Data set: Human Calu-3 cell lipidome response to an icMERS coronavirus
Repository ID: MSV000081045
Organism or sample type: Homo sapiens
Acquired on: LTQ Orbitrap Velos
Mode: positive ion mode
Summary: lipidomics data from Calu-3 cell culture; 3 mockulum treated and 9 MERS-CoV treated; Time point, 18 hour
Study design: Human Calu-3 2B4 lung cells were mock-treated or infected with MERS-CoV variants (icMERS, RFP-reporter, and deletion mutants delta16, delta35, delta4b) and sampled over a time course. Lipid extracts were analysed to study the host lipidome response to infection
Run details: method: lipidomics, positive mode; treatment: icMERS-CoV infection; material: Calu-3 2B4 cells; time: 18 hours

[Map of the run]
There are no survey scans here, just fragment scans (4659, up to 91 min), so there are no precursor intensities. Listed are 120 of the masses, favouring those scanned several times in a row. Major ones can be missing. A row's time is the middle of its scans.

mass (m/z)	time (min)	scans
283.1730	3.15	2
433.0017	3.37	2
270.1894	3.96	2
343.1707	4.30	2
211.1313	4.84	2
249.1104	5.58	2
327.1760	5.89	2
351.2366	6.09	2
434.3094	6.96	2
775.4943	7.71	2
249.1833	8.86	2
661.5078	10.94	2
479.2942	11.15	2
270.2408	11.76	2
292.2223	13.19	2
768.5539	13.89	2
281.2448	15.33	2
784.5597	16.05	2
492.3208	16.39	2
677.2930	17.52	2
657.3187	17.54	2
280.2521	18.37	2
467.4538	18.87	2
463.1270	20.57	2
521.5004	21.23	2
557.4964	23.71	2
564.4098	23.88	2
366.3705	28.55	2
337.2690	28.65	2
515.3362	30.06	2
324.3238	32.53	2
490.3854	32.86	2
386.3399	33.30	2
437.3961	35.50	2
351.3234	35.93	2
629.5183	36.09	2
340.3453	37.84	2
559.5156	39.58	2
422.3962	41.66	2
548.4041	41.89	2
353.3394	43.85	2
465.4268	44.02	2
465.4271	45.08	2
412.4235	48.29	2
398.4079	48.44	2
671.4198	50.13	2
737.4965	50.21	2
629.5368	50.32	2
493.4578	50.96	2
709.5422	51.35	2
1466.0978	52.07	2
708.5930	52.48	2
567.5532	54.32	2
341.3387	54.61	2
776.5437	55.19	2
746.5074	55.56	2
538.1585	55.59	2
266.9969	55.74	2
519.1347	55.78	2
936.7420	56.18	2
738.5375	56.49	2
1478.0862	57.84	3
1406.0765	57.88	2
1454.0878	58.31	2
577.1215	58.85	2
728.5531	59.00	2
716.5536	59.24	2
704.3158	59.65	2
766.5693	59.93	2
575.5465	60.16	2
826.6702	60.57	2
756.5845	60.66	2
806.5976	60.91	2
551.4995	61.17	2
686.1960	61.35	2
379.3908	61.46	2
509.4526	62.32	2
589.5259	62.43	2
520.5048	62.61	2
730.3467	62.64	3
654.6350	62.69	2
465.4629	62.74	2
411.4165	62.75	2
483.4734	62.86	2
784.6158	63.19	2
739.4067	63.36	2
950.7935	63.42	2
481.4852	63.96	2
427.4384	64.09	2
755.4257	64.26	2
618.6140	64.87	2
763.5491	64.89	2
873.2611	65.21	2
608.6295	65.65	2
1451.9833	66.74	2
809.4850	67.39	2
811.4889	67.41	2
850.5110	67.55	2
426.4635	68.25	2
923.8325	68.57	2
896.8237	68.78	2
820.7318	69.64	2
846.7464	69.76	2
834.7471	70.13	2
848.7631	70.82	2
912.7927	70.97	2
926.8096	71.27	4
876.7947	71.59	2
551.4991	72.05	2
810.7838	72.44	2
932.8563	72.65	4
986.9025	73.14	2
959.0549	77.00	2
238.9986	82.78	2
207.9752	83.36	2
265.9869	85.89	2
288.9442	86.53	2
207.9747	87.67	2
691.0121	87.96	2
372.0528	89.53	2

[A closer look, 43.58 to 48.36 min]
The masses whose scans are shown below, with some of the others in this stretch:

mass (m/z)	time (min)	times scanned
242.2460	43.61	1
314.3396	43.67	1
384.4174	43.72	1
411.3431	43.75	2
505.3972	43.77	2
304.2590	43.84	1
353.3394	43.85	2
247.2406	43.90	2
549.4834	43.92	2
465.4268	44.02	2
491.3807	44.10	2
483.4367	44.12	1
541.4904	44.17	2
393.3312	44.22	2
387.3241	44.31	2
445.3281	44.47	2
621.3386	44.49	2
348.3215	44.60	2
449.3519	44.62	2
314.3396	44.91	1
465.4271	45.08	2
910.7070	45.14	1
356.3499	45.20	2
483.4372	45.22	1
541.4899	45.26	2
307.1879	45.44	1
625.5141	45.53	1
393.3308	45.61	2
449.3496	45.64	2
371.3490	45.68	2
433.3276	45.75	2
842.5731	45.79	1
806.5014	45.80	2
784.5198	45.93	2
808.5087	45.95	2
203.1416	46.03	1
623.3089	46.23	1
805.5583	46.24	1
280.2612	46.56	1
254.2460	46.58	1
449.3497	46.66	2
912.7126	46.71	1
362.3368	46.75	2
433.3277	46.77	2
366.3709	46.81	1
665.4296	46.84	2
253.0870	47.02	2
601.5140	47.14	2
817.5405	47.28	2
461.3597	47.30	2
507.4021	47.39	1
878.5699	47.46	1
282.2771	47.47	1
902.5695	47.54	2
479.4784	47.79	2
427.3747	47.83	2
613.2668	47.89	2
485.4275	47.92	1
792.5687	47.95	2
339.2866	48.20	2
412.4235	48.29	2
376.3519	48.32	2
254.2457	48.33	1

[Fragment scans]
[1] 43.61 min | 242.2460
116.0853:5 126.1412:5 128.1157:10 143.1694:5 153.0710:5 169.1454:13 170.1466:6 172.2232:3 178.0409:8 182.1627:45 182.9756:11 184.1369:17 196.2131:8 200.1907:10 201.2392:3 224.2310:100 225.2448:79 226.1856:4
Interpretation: Tentative composition C15H32NO+. Much of the strong signal is not assigned to this ion.

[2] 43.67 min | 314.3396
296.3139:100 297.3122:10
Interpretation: Tentative composition C20H44NO+.

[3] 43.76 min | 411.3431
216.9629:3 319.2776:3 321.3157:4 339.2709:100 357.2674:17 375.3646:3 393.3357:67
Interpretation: Tentative composition C25H47O4+. This scan alone may not settle the call. Much of the strong signal is not assigned to this ion.

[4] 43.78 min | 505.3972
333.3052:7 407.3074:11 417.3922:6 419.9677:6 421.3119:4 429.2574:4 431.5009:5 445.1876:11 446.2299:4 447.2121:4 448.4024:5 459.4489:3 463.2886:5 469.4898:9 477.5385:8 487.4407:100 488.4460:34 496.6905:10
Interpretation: Tentative composition C30H53N2O4+. This scan alone may not settle the call.

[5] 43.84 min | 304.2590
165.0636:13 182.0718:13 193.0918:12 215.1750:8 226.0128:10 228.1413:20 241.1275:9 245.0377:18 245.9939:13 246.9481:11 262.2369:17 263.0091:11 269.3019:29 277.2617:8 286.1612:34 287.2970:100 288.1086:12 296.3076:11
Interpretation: The ion is C18H35NNaO+. Another ion of the same compound would help confirm this. Much of the strong signal is not assigned to this ion.

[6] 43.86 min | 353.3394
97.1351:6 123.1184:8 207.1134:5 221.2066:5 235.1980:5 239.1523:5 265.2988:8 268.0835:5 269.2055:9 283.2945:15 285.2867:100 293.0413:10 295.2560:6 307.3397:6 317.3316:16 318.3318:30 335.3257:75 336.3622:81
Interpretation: The ion is C23H45O2+. This scan alone may not settle the call. Much of the strong signal is not assigned to this ion.

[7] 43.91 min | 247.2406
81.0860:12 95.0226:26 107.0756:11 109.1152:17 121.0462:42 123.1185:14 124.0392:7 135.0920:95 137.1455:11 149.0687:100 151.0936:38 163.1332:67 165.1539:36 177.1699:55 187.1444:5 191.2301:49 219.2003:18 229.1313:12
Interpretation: The ion is C18H31+. This scan alone may not settle the call. Much of the strong signal is not assigned to this ion.

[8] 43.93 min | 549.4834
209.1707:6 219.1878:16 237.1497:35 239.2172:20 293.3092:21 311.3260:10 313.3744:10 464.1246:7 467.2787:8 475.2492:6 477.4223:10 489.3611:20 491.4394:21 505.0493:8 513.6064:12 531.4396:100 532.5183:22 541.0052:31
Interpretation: The ion is C35H65O4+. This scan alone may not settle the call.

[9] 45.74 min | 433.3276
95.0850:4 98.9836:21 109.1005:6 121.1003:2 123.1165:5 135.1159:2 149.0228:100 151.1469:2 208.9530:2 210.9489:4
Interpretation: Tentative composition C27H45O4+. Estimated probability 0.58.
Ranked candidates for C27H44O4 [M+H]+:
  2-O-decyl 1-O-nonyl benzene-1,2-dicarboxylate, CCCCCCCCCCOC(=O)c1ccccc1C(=O)OCCCCCCCCC 0.16
  other 0.84
Peak assignments:
  95.0850 C7H11+
  109.1005 C8H13+
  123.1165 C9H15+
  149.0228 C8H5O3+

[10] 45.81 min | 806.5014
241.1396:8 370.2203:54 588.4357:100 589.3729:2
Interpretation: Likely formula C48H69N3O6 ([M+Na]+, ion C48H69N3NaO6+). Estimated probability 0.75. Likely class: Benzene and substituted derivatives. This scan alone may not settle the call.

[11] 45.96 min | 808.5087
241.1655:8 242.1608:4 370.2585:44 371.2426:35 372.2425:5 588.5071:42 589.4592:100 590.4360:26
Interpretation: Tentative composition C48H69N3NaO6+. What was isolated is the M+2 isotope of that ion. Estimated probability 0.62.

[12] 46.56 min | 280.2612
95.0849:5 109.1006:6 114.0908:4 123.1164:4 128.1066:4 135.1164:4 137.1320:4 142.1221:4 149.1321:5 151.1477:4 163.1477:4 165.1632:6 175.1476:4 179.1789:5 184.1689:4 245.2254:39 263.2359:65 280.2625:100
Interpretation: The ion is C18H34NO+. Estimated probability 1.00.
Peak assignments:
  95.0849 C7H11+
  109.1006 C8H13+
  114.0908 C6H12NO+
  123.1164 C9H15+
  128.1066 C7H14NO+
  135.1164 C10H15+
  137.1320 C10H17+
  142.1221 C8H16NO+
  149.1321 C11H17+
  151.1477 C11H19+
  163.1477 C12H19+
  165.1632 C12H21+
  179.1789 C13H23+
  184.1689 C11H22NO+
  245.2254 C18H29+
  263.2359 C18H31O+
  280.2625 C18H34NO+ precursor

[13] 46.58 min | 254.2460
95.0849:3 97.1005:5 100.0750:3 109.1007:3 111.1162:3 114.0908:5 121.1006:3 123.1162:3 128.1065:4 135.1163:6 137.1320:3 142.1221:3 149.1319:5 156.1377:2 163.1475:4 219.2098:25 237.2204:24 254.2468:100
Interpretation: Likely formula C16H31NO ([M+H]+, ion C16H32NO+). Estimated probability 0.91.
Peak assignments:
  95.0849 C7H11+
  97.1005 C7H13+
  100.0750 C5H10NO+
  109.1007 C8H13+
  111.1162 C8H15+
  114.0908 C6H12NO+
  121.1006 C9H13+
  123.1162 C9H15+
  128.1065 C7H14NO+
  135.1163 C10H15+
  137.1320 C10H17+
  142.1221 C8H16NO+
  156.1377 C9H18NO+
  219.2098 C16H27+
  237.2204 C16H29O+
  254.2468 C16H32NO+ precursor

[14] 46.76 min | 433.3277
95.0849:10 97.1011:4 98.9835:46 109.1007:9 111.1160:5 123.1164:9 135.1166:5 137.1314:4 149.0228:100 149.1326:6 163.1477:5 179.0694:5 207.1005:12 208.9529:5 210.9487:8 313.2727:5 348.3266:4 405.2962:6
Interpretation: Tentative composition C27H45O4+. Estimated probability 0.58.
Ranked candidates for C27H44O4 [M+H]+:
  2-O-decyl 1-O-nonyl benzene-1,2-dicarboxylate, CCCCCCCCCCOC(=O)c1ccccc1C(=O)OCCCCCCCCC 0.16
  other 0.84
Peak assignments:
  95.0849 C7H11+
  109.1007 C8H13+
  111.1160 C8H15+
  123.1164 C9H15+
  135.1166 C10H15+
  137.1314 C10H17+
  149.0228 C8H5O3+
  149.1326 C11H17+
  163.1477 C12H19+
  179.0694 C10H11O3+
  207.1005 C12H15O3+
  313.2727 C19H37O3+

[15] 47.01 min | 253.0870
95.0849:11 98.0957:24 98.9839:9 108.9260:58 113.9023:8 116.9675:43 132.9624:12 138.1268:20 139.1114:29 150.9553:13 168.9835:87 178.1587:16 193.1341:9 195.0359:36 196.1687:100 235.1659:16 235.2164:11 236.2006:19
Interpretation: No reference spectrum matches. No formula scored well. Small ions: 139.1114 C9H15O+, 95.0849 C7H11+.

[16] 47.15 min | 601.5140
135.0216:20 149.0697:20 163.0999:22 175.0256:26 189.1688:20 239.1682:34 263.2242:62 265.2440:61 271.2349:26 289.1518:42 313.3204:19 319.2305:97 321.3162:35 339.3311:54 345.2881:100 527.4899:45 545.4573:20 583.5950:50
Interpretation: The ion is C39H69O4+. This scan alone may not settle the call.

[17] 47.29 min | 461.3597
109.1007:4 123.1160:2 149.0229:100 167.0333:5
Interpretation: Likely formula C29H48O4 ([M+H]+, ion C29H49O4+). Estimated probability 0.95. Likely class: Benzene and substituted derivatives.
Ranked candidates for C29H48O4 [M+H]+:
  1-O-decyl 2-O-undecyl benzene-1,2-dicarboxylate, CCCCCCCCCCCOC(=O)c1ccccc1C(=O)OCCCCCCCCCC 0.25
  CCCCCCCCCCCCCCOC(=O)c1ccccc1C(=O)OC(C(C)C)C(C)C 0.04
  2-O-heptan-2-yl 1-O-tetradecyl benzene-1,2-dicarboxylate, CCCCCCCCCCCCCCOC(=O)c1ccccc1C(=O)OC(C)CCCCC 0.03
  1-O-decyl 2-O-(9-methyldecyl) benzene-1,2-dicarboxylate, CCCCCCCCCCOC(=O)c1ccccc1C(=O)OCCCCCCCCC(C)C 0.03
  other 0.65
Peak assignments:
  109.1007 C8H13+
  149.0229 C8H5O3+
  167.0333 C8H7O4+

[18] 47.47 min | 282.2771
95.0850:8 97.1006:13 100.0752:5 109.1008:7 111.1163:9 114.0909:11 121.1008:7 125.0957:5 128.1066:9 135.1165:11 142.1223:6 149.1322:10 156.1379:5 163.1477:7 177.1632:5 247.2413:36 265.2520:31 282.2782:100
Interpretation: Lipid FA 18:1 amide (C18H35NO, [M+H]+), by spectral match. Double-bond position and branching are not determined.
Peak assignments:
  95.0850 C7H11+
  97.1006 C7H13+
  100.0752 C5H10NO+
  109.1008 C8H13+
  111.1163 C8H15+
  114.0909 C6H12NO+
  121.1008 C9H13+
  125.0957 C8H13O+
  128.1066 C7H14NO+
  135.1165 C10H15+
  142.1223 C8H16NO+
  149.1322 C11H17+
  156.1379 C9H18NO+
  247.2413 C18H31+
  265.2520 C18H33O+
  282.2782 C18H36NO+ precursor

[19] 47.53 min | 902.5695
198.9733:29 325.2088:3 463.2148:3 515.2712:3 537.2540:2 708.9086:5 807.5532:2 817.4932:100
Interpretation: Tentative composition C47H85NO13P+. This scan alone may not settle the call.

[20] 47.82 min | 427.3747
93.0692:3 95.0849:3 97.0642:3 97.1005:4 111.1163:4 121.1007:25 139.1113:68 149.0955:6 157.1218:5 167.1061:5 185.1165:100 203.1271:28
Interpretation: Likely formula C26H50O4 ([M+H]+, ion C26H51O4+). Estimated probability 0.98. Likely class: Fatty Acyls.
Ranked candidates for C26H50O4 [M+H]+:
  bis (2ethylhexyl) sebacate, CCCCC(CC)COC(=O)CCCCCCCCC(=O)OCC(CC)CCCC 0.14
  Dioctyl sebacate, CCCCCCCCOC(=O)CCCCCCCCC(=O)OCCCCCCCC 0.08
  other 0.78
Peak assignments:
  111.1163 C8H15+
  121.1007 C9H13+
  139.1113 C9H15O+
  149.0955 C10H13O+
  157.1218 C9H17O2+
  167.1061 C10H15O2+
  185.1165 C10H17O3+
  203.1271 C10H19O4+

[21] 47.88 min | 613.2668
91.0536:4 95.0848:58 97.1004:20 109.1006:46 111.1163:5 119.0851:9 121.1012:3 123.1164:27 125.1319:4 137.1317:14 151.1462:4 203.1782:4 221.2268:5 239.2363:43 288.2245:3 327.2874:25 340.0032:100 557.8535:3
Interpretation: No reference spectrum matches. Ranked ion formulas (unconfirmed): C27H41N4O12+, score 0.08. Small ions: 137.1317 C10H17+, 123.1164 C9H15+, 119.0851 C9H11+, 109.1006 C8H13+, 97.1004 C7H13+, 95.0848 C7H11+.

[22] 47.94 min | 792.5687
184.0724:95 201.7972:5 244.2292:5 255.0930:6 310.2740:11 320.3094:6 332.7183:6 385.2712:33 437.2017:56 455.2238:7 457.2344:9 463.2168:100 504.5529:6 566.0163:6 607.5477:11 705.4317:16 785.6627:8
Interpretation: Tentative composition C42H83NO10P+. This scan alone may not settle the call. Much of the strong signal is not assigned to this ion.

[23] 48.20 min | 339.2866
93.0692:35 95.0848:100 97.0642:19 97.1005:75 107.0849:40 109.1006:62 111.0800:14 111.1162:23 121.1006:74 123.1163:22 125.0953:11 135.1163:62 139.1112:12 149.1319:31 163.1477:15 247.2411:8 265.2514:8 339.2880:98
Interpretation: The ion is C21H39O3+. Estimated probability 1.00.
Peak assignments:
  93.0692 C7H9+
  95.0848 C7H11+
  97.0642 C6H9O+
  97.1005 C7H13+
  107.0849 C8H11+
  109.1006 C8H13+
  111.0800 C7H11O+
  111.1162 C8H15+
  121.1006 C9H13+
  123.1163 C9H15+
  125.0953 C8H13O+
  135.1163 C10H15+
  139.1112 C9H15O+
  149.1319 C11H17+
  163.1477 C12H19+
  247.2411 C18H31+
  265.2514 C18H33O+
  339.2880 C21H39O3+ precursor

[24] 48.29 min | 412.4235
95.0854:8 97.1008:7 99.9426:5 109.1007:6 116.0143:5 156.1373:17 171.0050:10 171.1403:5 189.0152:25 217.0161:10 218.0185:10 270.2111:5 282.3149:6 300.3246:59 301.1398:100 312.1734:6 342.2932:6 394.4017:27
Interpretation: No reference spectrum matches. No formula scored well. Small ions: 109.1007 C8H13+, 97.1008 C7H13+, 95.0854 C7H11+.

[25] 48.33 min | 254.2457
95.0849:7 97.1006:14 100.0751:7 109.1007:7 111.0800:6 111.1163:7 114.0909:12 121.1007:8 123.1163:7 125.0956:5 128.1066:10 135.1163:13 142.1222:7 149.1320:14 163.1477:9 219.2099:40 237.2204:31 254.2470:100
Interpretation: Likely formula C16H31NO ([M+H]+, ion C16H32NO+). Estimated probability 0.91. Likely class: Fatty Acyls.
Peak assignments:
  95.0849 C7H11+
  97.1006 C7H13+
  100.0751 C5H10NO+
  109.1007 C8H13+
  111.0800 C7H11O+
  111.1163 C8H15+
  114.0909 C6H12NO+
  121.1007 C9H13+
  123.1163 C9H15+
  125.0956 C8H13O+
  128.1066 C7H14NO+
  135.1163 C10H15+
  142.1222 C8H16NO+
  219.2099 C16H27+
  237.2204 C16H29O+
  254.2470 C16H32NO+ precursor

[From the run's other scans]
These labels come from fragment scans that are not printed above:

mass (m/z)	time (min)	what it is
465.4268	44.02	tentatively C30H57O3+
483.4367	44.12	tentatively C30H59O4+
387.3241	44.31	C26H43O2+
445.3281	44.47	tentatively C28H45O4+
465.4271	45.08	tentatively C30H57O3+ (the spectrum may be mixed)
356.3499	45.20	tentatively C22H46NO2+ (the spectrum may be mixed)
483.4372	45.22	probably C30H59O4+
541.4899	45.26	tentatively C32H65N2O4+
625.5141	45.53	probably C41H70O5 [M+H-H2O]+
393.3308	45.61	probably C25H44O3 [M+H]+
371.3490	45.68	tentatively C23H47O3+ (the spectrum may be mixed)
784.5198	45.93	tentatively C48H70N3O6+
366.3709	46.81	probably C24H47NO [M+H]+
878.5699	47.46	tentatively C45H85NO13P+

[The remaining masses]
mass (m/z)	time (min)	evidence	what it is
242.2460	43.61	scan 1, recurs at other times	tentatively C15H32NO+ (the spectrum may be mixed) (perhaps background, or a peak's tail)
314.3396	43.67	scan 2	tentatively C20H44NO+
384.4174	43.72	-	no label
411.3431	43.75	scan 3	tentatively C25H47O4+ (the spectrum may be mixed)
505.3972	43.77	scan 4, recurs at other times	tentatively C30H53N2O4+ (perhaps background, or a peak's tail)
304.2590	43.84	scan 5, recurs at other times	probably C18H35NNaO+ (the spectrum may be mixed) (perhaps background, or a peak's tail)
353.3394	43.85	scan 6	probably C23H45O2+ (the spectrum may be mixed)
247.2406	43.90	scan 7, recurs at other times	probably C18H31+ (the spectrum may be mixed) (perhaps background, or a peak's tail)
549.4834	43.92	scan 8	probably C35H65O4+
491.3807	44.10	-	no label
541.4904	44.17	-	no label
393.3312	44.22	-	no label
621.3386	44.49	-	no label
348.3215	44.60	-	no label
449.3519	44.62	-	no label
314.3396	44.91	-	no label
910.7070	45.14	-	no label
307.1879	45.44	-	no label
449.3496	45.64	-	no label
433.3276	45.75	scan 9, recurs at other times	tentatively C27H45O4+ (perhaps background, or a peak's tail)
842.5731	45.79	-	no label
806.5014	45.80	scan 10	probably C48H69N3O6 [M+Na]+
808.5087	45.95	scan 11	perhaps an isotope peak of C48H69N3NaO6+
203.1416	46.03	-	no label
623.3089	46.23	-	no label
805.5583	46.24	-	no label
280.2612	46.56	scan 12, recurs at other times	C18H34NO+ (perhaps background, or a peak's tail)
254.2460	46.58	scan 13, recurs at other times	probably C16H31NO [M+H]+ (perhaps background, or a peak's tail)
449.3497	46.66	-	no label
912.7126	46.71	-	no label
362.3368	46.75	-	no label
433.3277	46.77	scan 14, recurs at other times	tentatively C27H45O4+ (perhaps background, or a peak's tail)
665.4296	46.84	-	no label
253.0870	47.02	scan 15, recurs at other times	no label (perhaps background, or a peak's tail)
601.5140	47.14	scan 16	probably C39H69O4+
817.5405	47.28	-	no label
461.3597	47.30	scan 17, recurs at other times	probably C29H48O4 [M+H]+ (perhaps background, or a peak's tail)
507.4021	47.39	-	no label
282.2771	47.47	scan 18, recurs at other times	putatively FA 18:1 amide, C18H35NO [M+H]+, usually a lab contaminant (perhaps background, or a peak's tail)
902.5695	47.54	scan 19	tentatively C47H85NO13P+
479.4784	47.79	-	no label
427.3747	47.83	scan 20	probably C26H50O4 [M+H]+
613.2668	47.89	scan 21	no label
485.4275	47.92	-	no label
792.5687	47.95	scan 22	tentatively C42H83NO10P+ (the spectrum may be mixed)
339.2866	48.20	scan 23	C21H39O3+
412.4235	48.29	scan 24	no label
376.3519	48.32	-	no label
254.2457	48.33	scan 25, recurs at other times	probably C16H31NO [M+H]+ (perhaps background, or a peak's tail)